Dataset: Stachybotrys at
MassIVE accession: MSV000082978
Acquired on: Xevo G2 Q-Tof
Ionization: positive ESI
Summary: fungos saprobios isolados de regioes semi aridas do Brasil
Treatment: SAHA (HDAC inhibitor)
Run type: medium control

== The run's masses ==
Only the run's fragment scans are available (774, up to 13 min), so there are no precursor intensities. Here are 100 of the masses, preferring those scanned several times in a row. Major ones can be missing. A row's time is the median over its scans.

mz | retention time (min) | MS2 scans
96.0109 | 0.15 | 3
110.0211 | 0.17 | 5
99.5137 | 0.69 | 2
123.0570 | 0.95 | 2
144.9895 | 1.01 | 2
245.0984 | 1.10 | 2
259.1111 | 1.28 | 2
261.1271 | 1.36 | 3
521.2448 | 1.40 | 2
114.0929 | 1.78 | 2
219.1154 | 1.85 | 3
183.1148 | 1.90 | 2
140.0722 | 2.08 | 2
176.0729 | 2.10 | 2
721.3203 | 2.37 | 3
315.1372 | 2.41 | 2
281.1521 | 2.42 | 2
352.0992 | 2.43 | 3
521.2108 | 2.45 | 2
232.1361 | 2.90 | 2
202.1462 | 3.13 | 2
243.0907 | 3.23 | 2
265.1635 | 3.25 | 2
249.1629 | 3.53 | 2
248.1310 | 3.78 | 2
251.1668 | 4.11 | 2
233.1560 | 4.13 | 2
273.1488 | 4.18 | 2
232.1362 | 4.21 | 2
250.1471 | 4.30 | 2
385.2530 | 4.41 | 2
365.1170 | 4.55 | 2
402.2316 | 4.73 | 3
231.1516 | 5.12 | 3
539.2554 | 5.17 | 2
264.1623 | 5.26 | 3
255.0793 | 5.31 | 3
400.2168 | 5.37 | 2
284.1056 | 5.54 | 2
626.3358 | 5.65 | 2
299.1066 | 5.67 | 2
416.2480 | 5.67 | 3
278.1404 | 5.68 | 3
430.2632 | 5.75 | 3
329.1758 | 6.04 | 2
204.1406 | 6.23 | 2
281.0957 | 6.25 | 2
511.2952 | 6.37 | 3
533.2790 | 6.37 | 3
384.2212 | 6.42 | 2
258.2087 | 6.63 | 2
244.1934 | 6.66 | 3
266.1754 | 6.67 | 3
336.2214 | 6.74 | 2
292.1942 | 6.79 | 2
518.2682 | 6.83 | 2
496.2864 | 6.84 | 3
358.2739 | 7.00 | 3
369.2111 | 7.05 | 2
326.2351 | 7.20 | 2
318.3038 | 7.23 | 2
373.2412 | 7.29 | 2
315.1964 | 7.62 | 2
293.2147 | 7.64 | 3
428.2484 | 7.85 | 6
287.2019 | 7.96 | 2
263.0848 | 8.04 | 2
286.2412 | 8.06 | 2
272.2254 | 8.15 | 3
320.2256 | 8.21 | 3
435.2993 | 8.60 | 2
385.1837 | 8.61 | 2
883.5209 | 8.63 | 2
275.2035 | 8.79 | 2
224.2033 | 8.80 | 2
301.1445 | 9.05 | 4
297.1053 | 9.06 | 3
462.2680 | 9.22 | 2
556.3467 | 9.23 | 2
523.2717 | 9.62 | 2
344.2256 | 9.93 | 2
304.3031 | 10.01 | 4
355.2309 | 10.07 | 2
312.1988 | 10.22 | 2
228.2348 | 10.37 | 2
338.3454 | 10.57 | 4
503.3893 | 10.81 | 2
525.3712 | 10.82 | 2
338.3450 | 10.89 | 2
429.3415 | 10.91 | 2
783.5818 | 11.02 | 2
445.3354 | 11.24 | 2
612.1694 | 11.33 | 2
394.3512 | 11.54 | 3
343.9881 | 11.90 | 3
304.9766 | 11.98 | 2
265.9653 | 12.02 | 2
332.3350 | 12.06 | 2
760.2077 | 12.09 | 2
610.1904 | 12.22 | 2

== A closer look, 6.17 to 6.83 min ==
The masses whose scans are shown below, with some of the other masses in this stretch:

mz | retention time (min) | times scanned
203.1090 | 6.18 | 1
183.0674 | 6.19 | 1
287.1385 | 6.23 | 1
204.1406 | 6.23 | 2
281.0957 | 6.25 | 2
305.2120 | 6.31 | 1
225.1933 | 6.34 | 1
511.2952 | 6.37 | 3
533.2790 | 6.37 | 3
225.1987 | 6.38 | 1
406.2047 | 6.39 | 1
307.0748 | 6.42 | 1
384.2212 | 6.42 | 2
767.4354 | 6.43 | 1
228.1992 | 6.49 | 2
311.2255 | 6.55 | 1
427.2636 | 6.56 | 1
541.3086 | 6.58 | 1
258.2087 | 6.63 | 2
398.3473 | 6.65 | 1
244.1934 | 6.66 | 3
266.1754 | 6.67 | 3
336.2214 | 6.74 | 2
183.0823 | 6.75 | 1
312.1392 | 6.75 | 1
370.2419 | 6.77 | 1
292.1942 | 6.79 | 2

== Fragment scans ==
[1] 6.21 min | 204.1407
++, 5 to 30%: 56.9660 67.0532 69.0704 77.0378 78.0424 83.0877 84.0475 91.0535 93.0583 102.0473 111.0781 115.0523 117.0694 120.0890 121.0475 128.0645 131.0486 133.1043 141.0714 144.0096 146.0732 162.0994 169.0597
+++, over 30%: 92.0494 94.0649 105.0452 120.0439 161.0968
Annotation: Ion C13H18NO+, likely [M+H]+ of C13H17NO; structure open. Estimated probability 0.83.
Annotated peaks:
- 67.0532 = C5H7+
- 69.0704 = C5H9+
- 77.0378 = C6H5+
- 91.0535 = C7H7+
- 92.0494 = C6H6N+
- 94.0649 = C6H8N+
- 102.0473 = C8H6+•
- 117.0694 = C9H9+ (loss of C4H9NO)
- 120.0439 = C7H6NO+ (loss of C6H12)
- 131.0486 = C9H7O+ (loss of C4H11N)
- 146.0732 = C10H10O+•
- 161.0968 = C11H13O+ (loss of C2H5N)
Chance of each structure for C13H17NO [M+H]+:
- 3,4-dimethyl-N-phenylpent-3-enamide, CC(C)=C(C)CC(=O)Nc1ccccc1 0.07
- N-phenylhept-3-enamide, CCCC=CCC(=O)Nc1ccccc1 0.04
- none of these 0.89

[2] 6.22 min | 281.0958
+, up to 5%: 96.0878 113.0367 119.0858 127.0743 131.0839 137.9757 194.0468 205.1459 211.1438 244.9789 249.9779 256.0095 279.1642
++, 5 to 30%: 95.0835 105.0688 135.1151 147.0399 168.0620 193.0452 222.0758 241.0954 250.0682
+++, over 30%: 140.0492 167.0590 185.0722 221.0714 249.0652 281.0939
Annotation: [M+H]+ of C16H12N2O3, probably methyl (E)-4-oxo-4-(9H-pyrido[3,4-b]indol-1-yl)but-2-enoate, COC(=O)C=CC(=O)c1nccc2c1[nH]c1ccccc12. Estimated probability 0.71.
Annotated peaks:
- 105.0688 = C8H9+
- 140.0492 = C10H6N+
- 167.0590 = C11H7N2+ from *c1nccc2c1[nH]c1ccccc12
- 221.0714 = C14H9N2O+ from *C=CC(=O)c1nccc2c1[nH]c1ccccc12
- 249.0652 = C15H9N2O2+ (loss of CH4O)
- 281.0939 = C16H13N2O3+ (precursor)
Chance of each structure for C16H12N2O3 [M+H]+:
- methyl (E)-4-oxo-4-(9H-pyrido[3,4-b]indol-1-yl)but-2-enoate, COC(=O)C=CC(=O)c1nccc2c1[nH]c1ccccc12 0.71
- none of these 0.29

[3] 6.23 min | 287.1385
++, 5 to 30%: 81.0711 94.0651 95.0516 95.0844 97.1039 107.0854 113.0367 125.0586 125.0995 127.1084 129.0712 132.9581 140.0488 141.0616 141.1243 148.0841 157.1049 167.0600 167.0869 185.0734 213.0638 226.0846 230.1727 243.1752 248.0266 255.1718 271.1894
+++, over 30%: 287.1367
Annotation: Low-mass fragments fit 107.0854 C8H11+, 94.0651 C6H8N+. No confident formula. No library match.

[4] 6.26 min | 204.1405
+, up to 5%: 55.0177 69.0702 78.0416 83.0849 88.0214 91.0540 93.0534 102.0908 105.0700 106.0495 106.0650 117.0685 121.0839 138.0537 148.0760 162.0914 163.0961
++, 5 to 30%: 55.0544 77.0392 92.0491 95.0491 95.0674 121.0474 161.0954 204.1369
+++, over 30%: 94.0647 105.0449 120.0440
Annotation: Ion C13H18NO+, likely [M+H]+ of C13H17NO; structure open. Estimated probability 0.73.
Annotated peaks:
- 55.0544 = C4H7+
- 77.0392 = C6H5+
- 92.0491 = C6H6N+
- 94.0647 = C6H8N+
- 95.0491 = C6H7O+
- 106.0650 = C7H8N+ (loss of C6H10O)
- 120.0440 = C7H6NO+ (loss of C6H12)
- 161.0954 = C11H13O+ (loss of C2H5N)
- 162.0914 = C10H12NO+ (loss of C3H6)
- 204.1369 = C13H18NO+ (precursor)

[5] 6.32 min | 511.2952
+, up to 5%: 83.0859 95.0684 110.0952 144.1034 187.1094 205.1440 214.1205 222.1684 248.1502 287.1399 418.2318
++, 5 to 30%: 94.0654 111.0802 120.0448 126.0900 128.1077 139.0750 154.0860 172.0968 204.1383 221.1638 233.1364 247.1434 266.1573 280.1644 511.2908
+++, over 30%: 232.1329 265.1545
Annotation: Low-mass fragments fit 128.1077 C7H14NO+, 94.0654 C6H8N+. No confident formula. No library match.

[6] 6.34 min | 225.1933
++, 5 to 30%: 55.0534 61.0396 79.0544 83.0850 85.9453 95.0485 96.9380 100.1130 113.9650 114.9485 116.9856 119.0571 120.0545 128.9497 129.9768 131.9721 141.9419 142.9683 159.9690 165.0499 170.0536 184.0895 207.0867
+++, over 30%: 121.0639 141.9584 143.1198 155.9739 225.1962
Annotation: Low-mass fragments fit 55.0534 C4H7+. No confident formula. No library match.

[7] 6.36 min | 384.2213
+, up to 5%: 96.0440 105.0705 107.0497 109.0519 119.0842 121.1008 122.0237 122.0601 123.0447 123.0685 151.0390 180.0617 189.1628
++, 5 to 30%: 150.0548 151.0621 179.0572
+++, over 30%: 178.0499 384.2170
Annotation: [M+H]+ of C23H29NO4; a weak lead is Chartarlactam E, CC1CCC2C(C)(C)C(=O)CCC2(C)C12Cc1c(O)cc3c(c1O2)CNC3=O or something close to it. Estimated probability 0.51. Class: Isoindoles and derivatives.
Annotated peaks:
- 96.0440 = C5H6NO+
- 121.1008 = C9H13+
- 122.0237 = C6H4NO2+
- 123.0685 = C7H9NO+•
- 150.0548 = C8H8NO2+
- 151.0621 = C8H9NO2+•
- 178.0499 = C9H8NO3+
- 179.0572 = C9H9NO3+•
- 384.2170 = C23H30NO4+ (precursor)
Chance of each structure for C23H29NO4 [M+H]+:
- Chartarlactam E, CC1CCC2C(C)(C)C(=O)CCC2(C)C12Cc1c(O)cc3c(c1O2)CNC3=O 0.14
- CC1CCC2C(C)(C)C(=O)CCC23Oc2c(cc(O)c4c2CNC4=O)CC13C 0.08
- CC1CCC2C(C)(C)C3OC3CC23Oc2c(c(O)cc4c2CNC4=O)CC13C 0.06
- none of these 0.72

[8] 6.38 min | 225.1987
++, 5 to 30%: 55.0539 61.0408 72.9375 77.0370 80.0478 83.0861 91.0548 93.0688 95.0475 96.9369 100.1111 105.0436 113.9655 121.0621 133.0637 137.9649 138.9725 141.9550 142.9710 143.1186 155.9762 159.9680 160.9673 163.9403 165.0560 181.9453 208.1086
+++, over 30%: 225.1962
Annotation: [M+H]+ of C13H24N2O; best candidate, uncertain: Dicyclohexylurea, O=C(NC1CCCCC1)NC1CCCCC1.

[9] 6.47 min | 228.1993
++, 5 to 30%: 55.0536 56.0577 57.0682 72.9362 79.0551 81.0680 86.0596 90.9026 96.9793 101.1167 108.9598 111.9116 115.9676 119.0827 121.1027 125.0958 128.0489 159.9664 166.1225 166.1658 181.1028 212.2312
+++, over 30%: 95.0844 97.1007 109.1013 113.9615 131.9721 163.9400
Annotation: The ion is C13H26NO2+. A better scan would help confirm this. Much of the strong signal is not assigned to this ion.

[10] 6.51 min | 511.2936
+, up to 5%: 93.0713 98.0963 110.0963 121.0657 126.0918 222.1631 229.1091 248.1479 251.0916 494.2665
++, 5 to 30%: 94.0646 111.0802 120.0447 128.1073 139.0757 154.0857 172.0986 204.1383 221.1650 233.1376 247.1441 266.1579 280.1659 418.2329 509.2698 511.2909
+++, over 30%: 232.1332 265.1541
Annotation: Low-mass fragments fit 128.1073 C7H14NO+, 94.0646 C6H8N+. Tentative formulas, best first: C22H43N2O11+, score 0.17. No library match.

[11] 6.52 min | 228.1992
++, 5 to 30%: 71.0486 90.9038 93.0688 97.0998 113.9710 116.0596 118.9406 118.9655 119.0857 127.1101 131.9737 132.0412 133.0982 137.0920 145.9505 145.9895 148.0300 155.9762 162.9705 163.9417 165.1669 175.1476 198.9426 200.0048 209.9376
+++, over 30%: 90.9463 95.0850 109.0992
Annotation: The ion is C13H26NO2+. A better scan would help confirm this. Much of the strong signal is not assigned to this ion.

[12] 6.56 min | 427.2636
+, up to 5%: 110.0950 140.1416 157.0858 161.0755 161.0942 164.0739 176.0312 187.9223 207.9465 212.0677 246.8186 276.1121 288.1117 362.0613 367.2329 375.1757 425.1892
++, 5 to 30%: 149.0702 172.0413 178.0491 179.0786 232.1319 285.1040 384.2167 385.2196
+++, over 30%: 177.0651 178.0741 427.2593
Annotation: Ion C25H35N2O4+, likely [M+H]+ of C25H34N2O4; structure open. Estimated probability 0.81. Class: Isoindoles and derivatives.
Annotated peaks:
- 149.0702 = C8H9N2O+
- 157.0858 = C8H13O3+
- 177.0651 = C9H9N2O2+
- 178.0491 = C9H8NO3+
- 178.0741 = C9H10N2O2+•
- 232.1319 = C14H18NO2+
- 384.2167 = C23H30NO4+ (loss of C2H5N)
- 427.2593 = C25H35N2O4+ (precursor)
Chance of each structure for C25H34N2O4 [M+H]+:
- CC(=O)OC1CCC23Oc4c(c(O)cc5c4CNC5=N)CC2(C)C(C)CCC3C1(C)C 0.14
- CC(=O)OC1CCC2(C)C(CCC(C)C23Cc2c(O)cc4c(c2O3)C(N)=NC4)C1(C)C (in silico) 0.05
- CC(=O)OC1CCC2(C)C(CCC(C)C23Cc2c(O)cc4c(c2O3)CNC4=N)C1(C)C (in silico) 0.03
- none of these 0.78

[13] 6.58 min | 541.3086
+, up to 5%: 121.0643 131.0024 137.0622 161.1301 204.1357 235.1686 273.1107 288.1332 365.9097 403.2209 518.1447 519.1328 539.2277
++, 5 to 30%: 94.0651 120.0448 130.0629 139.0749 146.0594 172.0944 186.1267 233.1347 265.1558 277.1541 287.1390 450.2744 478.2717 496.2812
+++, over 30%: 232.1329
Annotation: Precursor loses CH3NO to 496.2812. Low-mass fragments fit 94.0651 C6H8N+. No confident formula. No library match.

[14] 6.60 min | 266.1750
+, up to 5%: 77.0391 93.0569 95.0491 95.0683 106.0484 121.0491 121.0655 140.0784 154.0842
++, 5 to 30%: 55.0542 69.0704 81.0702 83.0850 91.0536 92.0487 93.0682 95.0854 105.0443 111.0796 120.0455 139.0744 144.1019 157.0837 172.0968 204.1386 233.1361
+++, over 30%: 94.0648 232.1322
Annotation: The ion is C13H25NNaO3+. Another ion of the same compound would help confirm this.

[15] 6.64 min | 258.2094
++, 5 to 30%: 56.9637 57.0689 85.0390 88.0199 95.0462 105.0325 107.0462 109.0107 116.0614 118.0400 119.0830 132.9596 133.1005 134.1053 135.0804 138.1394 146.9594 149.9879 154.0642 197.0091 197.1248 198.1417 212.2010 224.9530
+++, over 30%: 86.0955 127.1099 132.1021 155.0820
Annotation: Ion C14H28NO3+, likely [M+H]+ of C14H27NO3; structure open. Much of the strong signal is not assigned to this ion.

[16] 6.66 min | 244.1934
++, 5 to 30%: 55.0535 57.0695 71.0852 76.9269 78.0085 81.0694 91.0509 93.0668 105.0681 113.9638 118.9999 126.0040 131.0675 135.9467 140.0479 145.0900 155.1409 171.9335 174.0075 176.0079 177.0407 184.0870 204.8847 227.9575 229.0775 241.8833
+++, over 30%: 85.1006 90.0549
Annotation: [M+H]+ of C13H25NO3; a weak lead is Ala-C10:0, CCCCCCCCCC(=O)NC(C)C(=O)O or something close to it. Estimated probability 0.58.
Annotated peaks:
- 55.0535 = C4H7+
- 57.0695 = C4H9+
- 71.0852 = C5H11+
- 81.0694 = C6H9+
- 85.1006 = C6H13+
- 90.0549 = C3H8NO2+
Chance of each structure for C13H25NO3 [M+H]+:
- Ala-C10:0, CCCCCCCCCC(=O)NC(C)C(=O)O 0.43
- none of these 0.57

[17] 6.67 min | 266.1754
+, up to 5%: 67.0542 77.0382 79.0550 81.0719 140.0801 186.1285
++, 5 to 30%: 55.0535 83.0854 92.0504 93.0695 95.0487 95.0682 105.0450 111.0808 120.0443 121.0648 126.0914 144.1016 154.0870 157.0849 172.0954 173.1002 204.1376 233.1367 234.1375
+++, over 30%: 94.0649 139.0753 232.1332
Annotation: Comes out with scan 16, and together they fit one molecule, C13H25NO3, as [M+H]+ there and [M+Na]+ here. That would make the ion C13H25NNaO3+.

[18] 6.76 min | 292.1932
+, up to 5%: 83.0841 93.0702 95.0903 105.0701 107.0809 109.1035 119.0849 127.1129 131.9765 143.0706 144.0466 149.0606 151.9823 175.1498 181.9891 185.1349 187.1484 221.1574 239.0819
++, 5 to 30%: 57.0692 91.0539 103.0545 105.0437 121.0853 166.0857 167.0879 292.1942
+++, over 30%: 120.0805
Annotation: Level 3: C17H25NO3 | [M+H]+ | Phe-C8:0 or isomer | CCCCCCCC(=O)NC(Cc1ccccc1)C(=O)O.
Annotated peaks:
- 93.0702 = C7H9+
- 103.0545 = C8H7+
- 120.0805 = C8H10N+
- 166.0857 = C9H12NO2+

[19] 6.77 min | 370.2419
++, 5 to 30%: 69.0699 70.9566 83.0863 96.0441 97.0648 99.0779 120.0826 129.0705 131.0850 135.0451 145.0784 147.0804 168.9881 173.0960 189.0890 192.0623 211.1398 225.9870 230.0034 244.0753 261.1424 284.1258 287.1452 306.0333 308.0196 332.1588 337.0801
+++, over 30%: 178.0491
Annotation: Ion formula probably C23H32NO3+. Much of the strong signal is not assigned to this ion.

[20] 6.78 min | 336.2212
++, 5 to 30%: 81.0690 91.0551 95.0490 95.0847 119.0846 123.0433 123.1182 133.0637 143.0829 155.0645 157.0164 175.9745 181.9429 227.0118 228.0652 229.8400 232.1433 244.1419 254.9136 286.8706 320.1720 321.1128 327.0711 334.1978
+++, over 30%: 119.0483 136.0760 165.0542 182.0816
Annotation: [M+H]+ of C19H29NO4; probably C10:0 N-Acyl Tyrosine, CCCCCCCCCC(=O)NC(Cc1ccc(O)cc1)C(=O)O or a near isomer. Estimated probability 0.75. Class: Carboxylic acids and derivatives.
Annotated peaks:
- 81.0690 = C6H9+
- 91.0551 = C7H7+
- 95.0490 = C6H7O+
- 95.0847 = C7H11+
- 119.0483 = C8H7O+
- 119.0846 = C9H11+
- 123.0433 = C7H7O2+
- 133.0637 = C9H9O+
- 136.0760 = C8H10NO+
- 165.0542 = C9H9O3+
- 182.0816 = C9H12NO3+
Chance of each structure for C19H29NO4 [M+H]+:
- C10:0 N-Acyl Tyrosine, CCCCCCCCCC(=O)NC(Cc1ccc(O)cc1)C(=O)O 0.43
- none of these 0.57

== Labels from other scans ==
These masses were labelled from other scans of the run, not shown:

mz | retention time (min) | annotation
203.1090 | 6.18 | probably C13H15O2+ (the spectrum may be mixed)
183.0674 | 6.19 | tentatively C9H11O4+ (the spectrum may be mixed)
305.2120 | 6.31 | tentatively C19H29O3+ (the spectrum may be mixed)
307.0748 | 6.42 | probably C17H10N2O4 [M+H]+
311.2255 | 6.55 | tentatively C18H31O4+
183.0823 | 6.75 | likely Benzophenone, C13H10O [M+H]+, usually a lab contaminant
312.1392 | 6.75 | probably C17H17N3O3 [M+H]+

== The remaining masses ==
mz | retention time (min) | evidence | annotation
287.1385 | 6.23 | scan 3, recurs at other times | unassigned (perhaps background, or a peak's tail)
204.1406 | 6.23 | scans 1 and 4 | probably C13H17NO [M+H]+
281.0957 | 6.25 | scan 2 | likely methyl (E)-4-oxo-4-(9H-pyrido[3,4-b]indol-1-yl)but-2-enoate, C16H12N2O3 [M+H]+
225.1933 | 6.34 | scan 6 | unassigned
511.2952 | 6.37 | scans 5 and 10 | unassigned
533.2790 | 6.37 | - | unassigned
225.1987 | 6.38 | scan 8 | tentatively Dicyclohexylurea, C13H24N2O [M+H]+, usually a lab contaminant
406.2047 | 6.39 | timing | probably [M+Na]+ of the molecule that gives 384.2212 (tentatively Chartarlactam E or an isomer)
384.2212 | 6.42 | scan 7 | tentatively Chartarlactam E or an isomer, C23H29NO4 [M+H]+
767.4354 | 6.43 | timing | probably [2M+H]+ of the molecule that gives 384.2212 (tentatively Chartarlactam E or an isomer)
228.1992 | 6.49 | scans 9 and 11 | probably C13H26NO2+ (the spectrum may be mixed)
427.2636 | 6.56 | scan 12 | probably C25H34N2O4 [M+H]+
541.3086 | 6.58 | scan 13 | unassigned
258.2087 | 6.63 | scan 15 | probably C14H27NO3 [M+H]+ (the spectrum may be mixed)
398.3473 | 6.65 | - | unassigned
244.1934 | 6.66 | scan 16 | tentatively Ala-C10:0 or an isomer, C13H25NO3 [M+H]+
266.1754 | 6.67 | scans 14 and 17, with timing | probably [M+Na]+ of the molecule that gives 244.1934 (tentatively Ala-C10:0 or an isomer)
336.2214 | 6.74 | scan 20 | likely C10:0 N-Acyl Tyrosine or an isomer, C19H29NO4 [M+H]+
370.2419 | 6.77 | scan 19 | tentatively C23H32NO3+ (the spectrum may be mixed)
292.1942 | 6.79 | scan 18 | tentatively Phe-C8:0 or an isomer, C17H25NO3 [M+H]+

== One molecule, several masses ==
- At 6.42 min, 3 masses probably come from one molecule, tentatively Chartarlactam E or an isomer (C23H29NO4): 384.2212 [M+H]+, 406.2047 [M+Na]+ and 767.4354 [2M+H]+.
- At 6.66 min, 2 masses probably come from one molecule, tentatively Ala-C10:0 or an isomer (C13H25NO3): 244.1934 [M+H]+ and 266.1754 [M+Na]+.